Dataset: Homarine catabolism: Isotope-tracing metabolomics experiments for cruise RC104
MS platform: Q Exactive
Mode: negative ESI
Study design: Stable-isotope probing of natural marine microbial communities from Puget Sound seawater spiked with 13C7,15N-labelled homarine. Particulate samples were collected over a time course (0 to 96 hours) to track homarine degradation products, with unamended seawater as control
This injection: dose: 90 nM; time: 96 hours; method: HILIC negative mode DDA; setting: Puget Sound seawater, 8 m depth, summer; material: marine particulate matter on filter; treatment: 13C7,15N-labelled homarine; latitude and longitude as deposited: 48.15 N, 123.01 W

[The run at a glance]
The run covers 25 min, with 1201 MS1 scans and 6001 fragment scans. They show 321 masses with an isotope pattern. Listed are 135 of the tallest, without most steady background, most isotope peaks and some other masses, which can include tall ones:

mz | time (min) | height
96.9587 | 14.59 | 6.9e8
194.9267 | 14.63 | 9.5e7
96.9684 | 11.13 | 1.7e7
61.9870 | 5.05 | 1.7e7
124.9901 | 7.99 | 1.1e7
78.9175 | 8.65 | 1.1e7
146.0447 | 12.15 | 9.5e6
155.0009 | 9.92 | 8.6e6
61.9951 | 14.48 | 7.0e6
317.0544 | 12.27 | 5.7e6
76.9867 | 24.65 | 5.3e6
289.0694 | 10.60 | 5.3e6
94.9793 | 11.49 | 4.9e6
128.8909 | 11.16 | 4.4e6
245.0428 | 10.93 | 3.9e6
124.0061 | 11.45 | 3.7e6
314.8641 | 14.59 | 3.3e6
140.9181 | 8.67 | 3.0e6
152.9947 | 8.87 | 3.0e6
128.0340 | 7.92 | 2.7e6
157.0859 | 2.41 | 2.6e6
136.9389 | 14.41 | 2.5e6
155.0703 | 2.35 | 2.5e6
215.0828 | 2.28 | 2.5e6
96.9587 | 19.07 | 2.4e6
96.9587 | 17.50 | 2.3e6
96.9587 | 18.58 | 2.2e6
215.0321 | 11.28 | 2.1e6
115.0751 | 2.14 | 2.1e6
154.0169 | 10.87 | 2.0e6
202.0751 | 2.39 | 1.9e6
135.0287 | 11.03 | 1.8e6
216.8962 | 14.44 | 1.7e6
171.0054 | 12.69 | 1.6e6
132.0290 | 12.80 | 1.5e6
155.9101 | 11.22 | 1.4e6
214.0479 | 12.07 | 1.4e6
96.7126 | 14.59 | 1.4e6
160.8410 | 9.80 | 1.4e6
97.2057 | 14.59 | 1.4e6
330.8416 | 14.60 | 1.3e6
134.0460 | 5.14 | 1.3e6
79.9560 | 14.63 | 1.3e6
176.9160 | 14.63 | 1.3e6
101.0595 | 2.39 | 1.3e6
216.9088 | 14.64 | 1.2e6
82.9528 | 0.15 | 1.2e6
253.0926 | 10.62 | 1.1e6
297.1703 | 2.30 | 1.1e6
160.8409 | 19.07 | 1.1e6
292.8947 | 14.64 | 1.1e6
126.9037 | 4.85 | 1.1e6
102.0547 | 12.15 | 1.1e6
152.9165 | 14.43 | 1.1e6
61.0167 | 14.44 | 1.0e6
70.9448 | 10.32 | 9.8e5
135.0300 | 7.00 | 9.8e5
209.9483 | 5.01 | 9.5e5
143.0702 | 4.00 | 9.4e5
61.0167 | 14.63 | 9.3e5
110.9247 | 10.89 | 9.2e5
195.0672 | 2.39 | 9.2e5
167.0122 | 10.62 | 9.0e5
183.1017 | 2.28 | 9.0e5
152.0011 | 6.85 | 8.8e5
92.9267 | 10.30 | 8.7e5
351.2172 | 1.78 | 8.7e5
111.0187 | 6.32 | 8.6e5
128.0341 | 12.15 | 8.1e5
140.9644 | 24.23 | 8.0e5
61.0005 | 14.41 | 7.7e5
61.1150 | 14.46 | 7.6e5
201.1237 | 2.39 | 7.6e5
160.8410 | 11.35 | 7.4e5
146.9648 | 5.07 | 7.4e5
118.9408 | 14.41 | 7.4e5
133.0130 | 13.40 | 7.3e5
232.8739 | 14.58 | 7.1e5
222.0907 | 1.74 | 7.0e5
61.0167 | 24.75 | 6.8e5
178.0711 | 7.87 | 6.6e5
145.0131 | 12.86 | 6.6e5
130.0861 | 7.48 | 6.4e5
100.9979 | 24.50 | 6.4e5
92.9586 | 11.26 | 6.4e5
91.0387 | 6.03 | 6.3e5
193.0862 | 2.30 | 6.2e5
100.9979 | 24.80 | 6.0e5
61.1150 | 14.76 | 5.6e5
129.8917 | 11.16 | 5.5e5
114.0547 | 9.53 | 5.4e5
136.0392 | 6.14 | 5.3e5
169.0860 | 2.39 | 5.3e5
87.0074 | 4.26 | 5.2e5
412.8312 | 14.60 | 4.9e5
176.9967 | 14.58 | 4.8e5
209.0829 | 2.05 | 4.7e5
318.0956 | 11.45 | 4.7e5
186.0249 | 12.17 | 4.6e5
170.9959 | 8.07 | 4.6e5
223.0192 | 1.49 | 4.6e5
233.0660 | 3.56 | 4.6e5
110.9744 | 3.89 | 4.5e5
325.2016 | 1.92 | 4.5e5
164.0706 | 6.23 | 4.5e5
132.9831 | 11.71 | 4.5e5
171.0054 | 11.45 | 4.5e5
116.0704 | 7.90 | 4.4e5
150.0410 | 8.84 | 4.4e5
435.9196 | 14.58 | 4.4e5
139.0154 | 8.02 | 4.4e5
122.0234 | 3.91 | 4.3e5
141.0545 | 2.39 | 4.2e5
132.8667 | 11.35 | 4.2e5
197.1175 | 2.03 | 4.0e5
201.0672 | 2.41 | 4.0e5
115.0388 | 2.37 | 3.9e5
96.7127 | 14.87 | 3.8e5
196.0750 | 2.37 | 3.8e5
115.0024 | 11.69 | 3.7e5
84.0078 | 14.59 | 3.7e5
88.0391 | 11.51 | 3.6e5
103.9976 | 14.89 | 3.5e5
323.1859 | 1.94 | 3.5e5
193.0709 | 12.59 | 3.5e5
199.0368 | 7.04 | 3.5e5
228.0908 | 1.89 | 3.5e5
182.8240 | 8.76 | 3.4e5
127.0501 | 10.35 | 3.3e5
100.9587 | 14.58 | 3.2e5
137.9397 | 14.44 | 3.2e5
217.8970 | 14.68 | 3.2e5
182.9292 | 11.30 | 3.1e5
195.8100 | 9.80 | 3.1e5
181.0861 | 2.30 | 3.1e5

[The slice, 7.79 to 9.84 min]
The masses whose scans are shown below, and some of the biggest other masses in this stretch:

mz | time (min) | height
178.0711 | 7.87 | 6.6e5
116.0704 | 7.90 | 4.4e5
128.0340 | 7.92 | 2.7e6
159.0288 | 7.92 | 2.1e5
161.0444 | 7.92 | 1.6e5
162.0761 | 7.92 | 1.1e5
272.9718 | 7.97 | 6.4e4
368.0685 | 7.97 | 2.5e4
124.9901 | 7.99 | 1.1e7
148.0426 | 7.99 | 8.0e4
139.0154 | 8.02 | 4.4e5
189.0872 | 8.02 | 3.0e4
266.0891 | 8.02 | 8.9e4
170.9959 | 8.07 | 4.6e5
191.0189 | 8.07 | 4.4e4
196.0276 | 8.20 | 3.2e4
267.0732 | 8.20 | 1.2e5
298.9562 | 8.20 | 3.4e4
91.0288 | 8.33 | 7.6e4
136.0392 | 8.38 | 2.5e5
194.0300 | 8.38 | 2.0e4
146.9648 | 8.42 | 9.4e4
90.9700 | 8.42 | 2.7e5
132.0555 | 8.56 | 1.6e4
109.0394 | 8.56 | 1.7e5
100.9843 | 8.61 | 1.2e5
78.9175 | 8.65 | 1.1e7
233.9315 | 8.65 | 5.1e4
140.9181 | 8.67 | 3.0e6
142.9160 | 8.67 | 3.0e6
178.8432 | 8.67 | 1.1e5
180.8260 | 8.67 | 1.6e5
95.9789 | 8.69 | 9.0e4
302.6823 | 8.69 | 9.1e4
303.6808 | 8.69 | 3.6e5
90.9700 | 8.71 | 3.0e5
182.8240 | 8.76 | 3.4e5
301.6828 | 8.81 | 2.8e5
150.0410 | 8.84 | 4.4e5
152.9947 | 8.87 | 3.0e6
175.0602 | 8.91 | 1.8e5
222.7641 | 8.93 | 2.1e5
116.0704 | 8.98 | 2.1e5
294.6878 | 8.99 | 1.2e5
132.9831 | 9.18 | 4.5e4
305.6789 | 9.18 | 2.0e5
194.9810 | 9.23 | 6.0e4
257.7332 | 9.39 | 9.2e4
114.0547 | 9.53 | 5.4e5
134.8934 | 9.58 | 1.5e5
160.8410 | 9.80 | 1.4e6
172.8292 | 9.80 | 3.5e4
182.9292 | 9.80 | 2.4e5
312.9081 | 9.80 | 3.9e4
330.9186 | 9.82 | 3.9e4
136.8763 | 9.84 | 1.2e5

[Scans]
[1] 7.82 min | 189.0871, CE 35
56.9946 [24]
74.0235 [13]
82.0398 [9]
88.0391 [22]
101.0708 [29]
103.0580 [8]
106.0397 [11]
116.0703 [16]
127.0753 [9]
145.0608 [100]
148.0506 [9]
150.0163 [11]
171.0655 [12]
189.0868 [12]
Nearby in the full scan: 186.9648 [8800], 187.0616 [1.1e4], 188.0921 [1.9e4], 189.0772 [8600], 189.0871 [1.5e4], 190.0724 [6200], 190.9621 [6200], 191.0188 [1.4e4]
Ion formula probably C7H13N2O4-. Estimated probability 0.61.
Annotated peaks:
  74.0235 = C2H4NO2- loss of C5H9NO2
  88.0391 = C3H6NO2- loss of C4H7NO2
  101.0708 = C4H9N2O- loss of C3H4O3
  116.0703 = C5H10NO2- loss of C2H3NO2
  145.0608 = C5H9N2O3- loss of C2H4O
  189.0868 = C7H13N2O4- (precursor)
Ranked candidates for C7H14N2O4 [M-H]-:
  H-thr-ala-oh, CC(NC(=O)C(N)C(C)O)C(=O)O (0.25)
  alanyl-threonine, CC(N)C(=O)NC(C(=O)O)C(C)O (0.12)
  2-(3-aminopropanoylamino)-3-hydroxybutanoic acid, CC(O)C(NC(=O)CCN)C(=O)O (0.06)
  not listed (0.57)

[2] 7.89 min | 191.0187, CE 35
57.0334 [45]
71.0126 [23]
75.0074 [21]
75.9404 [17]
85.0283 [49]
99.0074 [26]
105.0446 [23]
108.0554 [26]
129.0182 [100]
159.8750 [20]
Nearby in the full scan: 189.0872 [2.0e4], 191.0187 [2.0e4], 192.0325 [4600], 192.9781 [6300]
Ion formula C6H7O7-; adduct and structure open. Estimated probability 0.98.
Annotated peaks:
  57.0334 = C3H5O- loss of C3H2O6
  71.0126 = C3H3O2- loss of C3H4O5
  75.0074 = C2H3O3- loss of C4H4O4
  85.0283 = C4H5O2- loss of C2H2O5
  99.0074 = C4H3O3- loss of C2H4O4
  129.0182 = C5H5O4- loss of CH2O3
Ranked candidates for C6H8O7 [M-H]-:
  Citric acid, O=C(O)CC(O)(CC(=O)O)C(=O)O (0.42)
  Isocitric acid, O=C(O)CC(C(=O)O)C(O)C(=O)O (0.06)
  Glucaro-1,4-lactone, O=C1OC(C(O)C(=O)O)C(O)C1O (0.06)
  not listed (0.46)

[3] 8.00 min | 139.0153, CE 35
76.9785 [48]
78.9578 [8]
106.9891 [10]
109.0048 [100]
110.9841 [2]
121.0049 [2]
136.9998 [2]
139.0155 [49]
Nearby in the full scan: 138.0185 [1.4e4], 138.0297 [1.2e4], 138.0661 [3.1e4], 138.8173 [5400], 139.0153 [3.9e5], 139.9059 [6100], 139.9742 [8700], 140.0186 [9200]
C3H8O4P-; most likely C3H9O4P as [M-H]-. No structure assigned. Estimated probability 0.86.
Annotated peaks:
  78.9578 = O3P- loss of C3H8O
  106.9891 = C2H4O3P- loss of CH4O
  109.0048 = C2H6O3P- loss of CH2O
  139.0155 = C3H8O4P- (precursor)
Ranked candidates for C3H9O4P [M-H]-:
  Isopropyl dihydrogen phosphate, CC(C)OP(=O)(O)O (0.14)
  2-methoxyethylphosphonic acid, COCCP(=O)(O)O (0.09)
  Trimethyl phosphate, COP(=O)(OC)OC (0.08)
  1-hydroxypropan-2-ylphosphonic acid, CC(CO)P(=O)(O)O (0.07)
  2-hydroxyethyl(hydroxymethyl)phosphinic acid, O=P(O)(CO)CCO (0.04)
  not listed (0.58)

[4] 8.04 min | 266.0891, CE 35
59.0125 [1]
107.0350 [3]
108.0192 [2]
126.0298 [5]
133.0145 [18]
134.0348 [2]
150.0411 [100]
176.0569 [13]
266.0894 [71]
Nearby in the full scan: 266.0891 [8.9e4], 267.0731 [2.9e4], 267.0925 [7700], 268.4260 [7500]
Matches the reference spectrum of 2'-Deoxyguanosine. Formula C10H13N5O4, ion [M-H]-, structure Nc1nc2c(ncn2C2CC(O)C(CO)O2)c(=O)[nH]1. Stereochemistry is not determined.
Annotated peaks:
  59.0125 = C2H3O2-
  107.0350 = C4H3N4- loss of C6H9NO4
  108.0192 = C4H2N3O- loss of C6H10N2O3
  134.0348 = C6H4N3O- loss of C4H8N2O3
  150.0411 = C5H4N5O- (*n1cnc2c(=O)[nH]c(N)nc21)
  266.0894 = C10H12N5O4- (precursor)

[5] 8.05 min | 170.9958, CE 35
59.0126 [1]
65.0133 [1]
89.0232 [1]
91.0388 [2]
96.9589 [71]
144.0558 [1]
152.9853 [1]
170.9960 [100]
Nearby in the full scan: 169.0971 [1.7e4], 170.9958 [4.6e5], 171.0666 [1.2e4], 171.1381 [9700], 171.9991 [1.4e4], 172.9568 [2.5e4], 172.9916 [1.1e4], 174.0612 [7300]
Ion formula C3H7O6S-; adduct and structure open. Estimated probability 1.00.
Annotated peaks:
  96.9589 = HO4S- loss of C3H6O2
  170.9960 = C3H7O6S- (precursor)

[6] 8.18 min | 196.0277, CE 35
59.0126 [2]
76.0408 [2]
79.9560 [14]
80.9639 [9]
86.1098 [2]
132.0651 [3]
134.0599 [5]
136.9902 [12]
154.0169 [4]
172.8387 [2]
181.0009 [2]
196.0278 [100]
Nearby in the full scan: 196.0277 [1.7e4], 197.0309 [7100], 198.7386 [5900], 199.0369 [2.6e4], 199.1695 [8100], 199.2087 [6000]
Neutral losses: C2H2O to 154.0169. Low-mass fragments fit 132.0651 C5H10NO3-, 59.0126 C2H3O2-.

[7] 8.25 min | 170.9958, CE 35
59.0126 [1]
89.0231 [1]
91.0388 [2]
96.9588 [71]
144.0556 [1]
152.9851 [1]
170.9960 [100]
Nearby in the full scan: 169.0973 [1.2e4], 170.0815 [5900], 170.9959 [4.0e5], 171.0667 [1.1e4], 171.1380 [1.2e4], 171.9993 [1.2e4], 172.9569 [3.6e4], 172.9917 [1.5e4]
Ion formula C3H7O6S-; adduct and structure open. Estimated probability 1.00.
Annotated peaks:
  96.9588 = HO4S- loss of C3H6O2
  170.9960 = C3H7O6S- (precursor)

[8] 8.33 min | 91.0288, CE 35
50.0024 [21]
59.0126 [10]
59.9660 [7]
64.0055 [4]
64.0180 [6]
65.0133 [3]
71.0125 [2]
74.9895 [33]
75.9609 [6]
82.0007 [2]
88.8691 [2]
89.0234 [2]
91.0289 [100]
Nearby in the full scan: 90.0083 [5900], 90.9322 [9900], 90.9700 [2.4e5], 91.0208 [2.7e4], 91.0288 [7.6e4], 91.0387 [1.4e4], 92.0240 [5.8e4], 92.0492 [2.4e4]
Low-mass fragments fit 64.0180 C4H2N-. The spectrum may be mixed.

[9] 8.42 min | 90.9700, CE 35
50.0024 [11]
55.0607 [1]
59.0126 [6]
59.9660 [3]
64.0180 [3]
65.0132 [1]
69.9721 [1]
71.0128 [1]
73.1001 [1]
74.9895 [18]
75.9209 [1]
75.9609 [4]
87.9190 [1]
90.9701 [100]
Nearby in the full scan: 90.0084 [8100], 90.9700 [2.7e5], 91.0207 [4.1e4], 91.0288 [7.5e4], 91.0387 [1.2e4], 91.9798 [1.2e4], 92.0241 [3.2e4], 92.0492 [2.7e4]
No confident match or formula.

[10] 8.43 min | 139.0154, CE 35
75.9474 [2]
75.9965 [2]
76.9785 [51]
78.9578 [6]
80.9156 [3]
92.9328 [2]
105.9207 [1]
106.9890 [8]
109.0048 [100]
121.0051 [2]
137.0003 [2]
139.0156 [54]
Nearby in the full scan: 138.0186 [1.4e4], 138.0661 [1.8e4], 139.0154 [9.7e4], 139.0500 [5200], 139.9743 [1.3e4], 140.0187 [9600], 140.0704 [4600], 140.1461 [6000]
Ion formula C3H8O4P-; adduct and structure open. Estimated probability 0.90.
Annotated peaks:
  78.9578 = O3P- loss of C3H8O
  106.9890 = C2H4O3P- loss of CH4O
  109.0048 = C2H6O3P- loss of CH2O
  139.0156 = C3H8O4P- (precursor)

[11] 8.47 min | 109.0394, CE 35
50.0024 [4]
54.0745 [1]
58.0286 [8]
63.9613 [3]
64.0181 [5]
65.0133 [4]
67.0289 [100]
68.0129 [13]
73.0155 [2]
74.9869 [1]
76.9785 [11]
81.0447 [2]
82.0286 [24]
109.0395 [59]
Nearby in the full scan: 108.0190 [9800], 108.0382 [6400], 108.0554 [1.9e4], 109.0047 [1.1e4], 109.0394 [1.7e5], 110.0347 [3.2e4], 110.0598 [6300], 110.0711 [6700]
Neutral losses: HCN to 82.0286, C2H2O to 67.0289. Low-mass fragments fit 82.0286 C4H4NO-, 68.0129 C3H2NO-, 67.0289 C3H3N2-.

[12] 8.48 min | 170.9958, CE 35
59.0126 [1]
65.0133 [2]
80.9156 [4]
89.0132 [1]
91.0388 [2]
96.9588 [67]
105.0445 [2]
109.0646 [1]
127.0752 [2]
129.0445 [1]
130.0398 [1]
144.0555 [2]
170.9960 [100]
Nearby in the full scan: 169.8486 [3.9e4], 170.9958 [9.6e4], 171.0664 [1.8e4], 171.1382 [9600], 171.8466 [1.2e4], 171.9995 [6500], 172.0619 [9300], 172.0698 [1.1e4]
Candidate ion formulas, none certain: C3H7O6S- 0.63.

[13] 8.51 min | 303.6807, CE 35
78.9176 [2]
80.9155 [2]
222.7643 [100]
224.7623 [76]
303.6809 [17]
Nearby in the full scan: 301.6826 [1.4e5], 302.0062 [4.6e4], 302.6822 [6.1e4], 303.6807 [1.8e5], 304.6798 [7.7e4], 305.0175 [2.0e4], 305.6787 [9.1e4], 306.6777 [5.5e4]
Reads as inorganic or metal-containing ion. Estimated probability 0.80.

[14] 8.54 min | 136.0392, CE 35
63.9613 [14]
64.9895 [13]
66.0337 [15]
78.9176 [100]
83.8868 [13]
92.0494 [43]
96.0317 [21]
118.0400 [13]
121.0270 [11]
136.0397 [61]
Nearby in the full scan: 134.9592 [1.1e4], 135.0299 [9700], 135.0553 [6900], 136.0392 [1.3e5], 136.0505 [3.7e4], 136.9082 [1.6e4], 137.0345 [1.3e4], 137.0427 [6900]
Neutral losses: CO2 to 92.0494. Low-mass fragments fit 92.0494 C6H6N-, 66.0337 C4H4N-.

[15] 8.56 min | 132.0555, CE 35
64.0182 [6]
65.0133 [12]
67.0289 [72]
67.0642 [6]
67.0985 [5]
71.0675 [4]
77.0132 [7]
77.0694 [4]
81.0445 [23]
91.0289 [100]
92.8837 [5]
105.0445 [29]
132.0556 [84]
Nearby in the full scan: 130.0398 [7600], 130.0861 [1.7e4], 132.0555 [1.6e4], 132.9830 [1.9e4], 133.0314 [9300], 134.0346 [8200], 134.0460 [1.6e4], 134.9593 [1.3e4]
Neutral losses: HCN to 105.0445. Low-mass fragments fit 105.0445 C6H5N2-, 91.0289 C5H3N2-, 64.0182 C4H2N-.

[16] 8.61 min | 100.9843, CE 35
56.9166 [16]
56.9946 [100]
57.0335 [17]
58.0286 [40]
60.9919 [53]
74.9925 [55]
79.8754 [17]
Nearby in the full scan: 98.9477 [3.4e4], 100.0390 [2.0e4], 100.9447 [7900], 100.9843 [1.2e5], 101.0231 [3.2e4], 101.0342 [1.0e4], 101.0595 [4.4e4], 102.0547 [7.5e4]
Neutral losses: CO2 to 56.9946.

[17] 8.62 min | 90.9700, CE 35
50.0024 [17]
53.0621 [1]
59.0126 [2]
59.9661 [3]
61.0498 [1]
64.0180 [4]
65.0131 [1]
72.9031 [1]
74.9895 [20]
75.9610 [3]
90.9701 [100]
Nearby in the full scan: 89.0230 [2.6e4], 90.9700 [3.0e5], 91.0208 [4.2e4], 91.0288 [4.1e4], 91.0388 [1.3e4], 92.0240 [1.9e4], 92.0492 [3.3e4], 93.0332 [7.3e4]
No annotation.

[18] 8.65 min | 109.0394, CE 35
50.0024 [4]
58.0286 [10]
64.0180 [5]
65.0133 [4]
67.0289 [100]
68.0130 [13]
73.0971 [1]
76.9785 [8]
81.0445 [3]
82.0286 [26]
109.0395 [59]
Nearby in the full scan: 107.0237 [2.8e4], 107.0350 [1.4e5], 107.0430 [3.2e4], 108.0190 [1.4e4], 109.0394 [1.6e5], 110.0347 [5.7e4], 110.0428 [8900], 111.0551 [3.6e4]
Neutral losses: HCN to 82.0286, C2H2O to 67.0289. Low-mass fragments fit 82.0286 C4H4NO-, 68.0130 C3H2NO-, 67.0289 C3H3N2-.

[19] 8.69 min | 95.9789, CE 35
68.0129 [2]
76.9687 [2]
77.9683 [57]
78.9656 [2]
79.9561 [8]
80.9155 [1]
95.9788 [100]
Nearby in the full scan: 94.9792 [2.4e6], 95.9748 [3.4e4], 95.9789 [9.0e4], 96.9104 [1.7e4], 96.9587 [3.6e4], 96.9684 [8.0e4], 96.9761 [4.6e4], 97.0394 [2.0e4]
Reads as inorganic or metal-containing ion. Estimated probability 0.80.

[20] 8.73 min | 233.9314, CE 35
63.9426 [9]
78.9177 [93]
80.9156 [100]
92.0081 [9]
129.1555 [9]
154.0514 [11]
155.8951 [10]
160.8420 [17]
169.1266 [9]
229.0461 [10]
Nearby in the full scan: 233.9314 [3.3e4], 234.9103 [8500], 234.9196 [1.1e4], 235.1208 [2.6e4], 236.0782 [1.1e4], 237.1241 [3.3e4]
Reads as inorganic or metal-containing ion. Estimated probability 0.80.

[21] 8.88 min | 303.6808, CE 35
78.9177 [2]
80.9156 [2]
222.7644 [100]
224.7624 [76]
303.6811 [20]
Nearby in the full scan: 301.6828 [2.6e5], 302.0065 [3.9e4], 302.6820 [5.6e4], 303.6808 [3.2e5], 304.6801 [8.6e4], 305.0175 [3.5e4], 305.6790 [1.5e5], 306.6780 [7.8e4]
Reads as inorganic or metal-containing ion. Estimated probability 0.80.

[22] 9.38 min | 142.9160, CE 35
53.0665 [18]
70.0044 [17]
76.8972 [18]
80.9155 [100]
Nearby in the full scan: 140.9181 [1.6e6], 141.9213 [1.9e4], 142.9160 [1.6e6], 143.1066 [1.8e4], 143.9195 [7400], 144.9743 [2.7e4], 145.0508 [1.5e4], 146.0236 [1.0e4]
Reads as inorganic or metal-containing ion. Estimated probability 0.65.

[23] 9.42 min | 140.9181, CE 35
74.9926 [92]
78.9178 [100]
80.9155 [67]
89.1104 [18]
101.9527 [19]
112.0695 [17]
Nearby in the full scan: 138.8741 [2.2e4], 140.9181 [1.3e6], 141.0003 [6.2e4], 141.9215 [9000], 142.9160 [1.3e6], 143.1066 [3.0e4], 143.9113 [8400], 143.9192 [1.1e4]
Reads as inorganic or metal-containing ion. Estimated probability 0.80.

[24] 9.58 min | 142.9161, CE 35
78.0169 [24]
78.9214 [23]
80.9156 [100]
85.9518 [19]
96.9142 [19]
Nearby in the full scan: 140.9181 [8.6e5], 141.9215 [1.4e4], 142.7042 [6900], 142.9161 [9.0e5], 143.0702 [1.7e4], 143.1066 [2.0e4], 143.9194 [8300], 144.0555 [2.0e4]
Reads as inorganic or metal-containing ion. Estimated probability 0.65.

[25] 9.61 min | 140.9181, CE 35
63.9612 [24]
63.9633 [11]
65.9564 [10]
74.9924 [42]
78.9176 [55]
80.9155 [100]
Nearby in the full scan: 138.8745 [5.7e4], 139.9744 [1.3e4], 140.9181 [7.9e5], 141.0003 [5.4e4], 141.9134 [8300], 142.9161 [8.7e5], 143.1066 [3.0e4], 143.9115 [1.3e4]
Reads as inorganic or metal-containing ion. Estimated probability 0.80.

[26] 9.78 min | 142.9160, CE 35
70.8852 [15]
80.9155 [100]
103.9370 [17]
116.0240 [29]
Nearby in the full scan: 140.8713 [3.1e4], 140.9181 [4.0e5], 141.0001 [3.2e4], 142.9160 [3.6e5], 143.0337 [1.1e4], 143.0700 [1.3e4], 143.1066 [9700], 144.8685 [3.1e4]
Reads as inorganic or metal-containing ion. Estimated probability 0.65.

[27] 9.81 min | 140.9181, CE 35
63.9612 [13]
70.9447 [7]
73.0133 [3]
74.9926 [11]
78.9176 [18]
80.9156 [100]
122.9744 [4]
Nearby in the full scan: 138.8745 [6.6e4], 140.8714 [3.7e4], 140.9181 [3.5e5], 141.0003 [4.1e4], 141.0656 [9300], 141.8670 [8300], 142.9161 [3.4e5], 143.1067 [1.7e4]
Reads as inorganic or metal-containing ion. Estimated probability 0.80.

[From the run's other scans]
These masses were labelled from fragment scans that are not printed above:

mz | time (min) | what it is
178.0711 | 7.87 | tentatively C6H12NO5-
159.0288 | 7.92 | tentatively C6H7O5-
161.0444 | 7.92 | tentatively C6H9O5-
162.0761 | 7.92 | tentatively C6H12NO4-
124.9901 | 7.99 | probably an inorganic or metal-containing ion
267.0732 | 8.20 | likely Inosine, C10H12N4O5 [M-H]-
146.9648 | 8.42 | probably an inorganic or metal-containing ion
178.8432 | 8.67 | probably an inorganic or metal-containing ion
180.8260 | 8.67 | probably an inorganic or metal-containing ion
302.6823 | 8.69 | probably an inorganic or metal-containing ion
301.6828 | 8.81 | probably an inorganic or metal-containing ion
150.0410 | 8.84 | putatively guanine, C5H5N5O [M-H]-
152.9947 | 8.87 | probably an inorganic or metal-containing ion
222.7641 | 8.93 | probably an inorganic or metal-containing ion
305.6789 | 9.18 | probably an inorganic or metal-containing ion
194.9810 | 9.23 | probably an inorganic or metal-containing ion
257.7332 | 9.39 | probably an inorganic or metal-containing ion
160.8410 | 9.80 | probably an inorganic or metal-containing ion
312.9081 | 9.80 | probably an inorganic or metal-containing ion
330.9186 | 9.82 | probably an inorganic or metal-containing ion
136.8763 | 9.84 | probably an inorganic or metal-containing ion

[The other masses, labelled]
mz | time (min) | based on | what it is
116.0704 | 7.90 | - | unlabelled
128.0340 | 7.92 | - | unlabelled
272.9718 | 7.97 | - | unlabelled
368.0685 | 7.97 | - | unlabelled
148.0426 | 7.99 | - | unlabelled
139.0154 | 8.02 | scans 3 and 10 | probably C3H9O4P [M-H]-
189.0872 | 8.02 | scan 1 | tentatively C7H13N2O4-
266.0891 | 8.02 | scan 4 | putatively 2'-Deoxyguanosine, C10H13N5O4 [M-H]-
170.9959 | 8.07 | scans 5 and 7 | C3H7O6S-
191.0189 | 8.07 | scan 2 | C6H7O7-
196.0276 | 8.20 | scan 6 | unlabelled
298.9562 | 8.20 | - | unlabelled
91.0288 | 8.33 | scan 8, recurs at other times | unlabelled (perhaps background, or a peak's tail)
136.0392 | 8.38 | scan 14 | unlabelled
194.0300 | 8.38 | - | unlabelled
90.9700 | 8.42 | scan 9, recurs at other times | unlabelled (perhaps background, or a peak's tail)
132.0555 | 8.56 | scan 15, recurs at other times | unlabelled (perhaps background, or a peak's tail)
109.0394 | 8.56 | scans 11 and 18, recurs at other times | unlabelled (perhaps background, or a peak's tail)
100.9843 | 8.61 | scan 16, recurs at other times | unlabelled (perhaps background, or a peak's tail)
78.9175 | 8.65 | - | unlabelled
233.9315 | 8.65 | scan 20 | probably an inorganic or metal-containing ion
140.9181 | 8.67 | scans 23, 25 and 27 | probably an inorganic or metal-containing ion
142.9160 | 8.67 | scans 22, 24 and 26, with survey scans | probably an isotope peak of 140.9181
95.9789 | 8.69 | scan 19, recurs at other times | probably an inorganic or metal-containing ion (perhaps background, or a peak's tail)
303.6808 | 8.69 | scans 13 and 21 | probably an inorganic or metal-containing ion
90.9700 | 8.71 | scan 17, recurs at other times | unlabelled (perhaps background, or a peak's tail)
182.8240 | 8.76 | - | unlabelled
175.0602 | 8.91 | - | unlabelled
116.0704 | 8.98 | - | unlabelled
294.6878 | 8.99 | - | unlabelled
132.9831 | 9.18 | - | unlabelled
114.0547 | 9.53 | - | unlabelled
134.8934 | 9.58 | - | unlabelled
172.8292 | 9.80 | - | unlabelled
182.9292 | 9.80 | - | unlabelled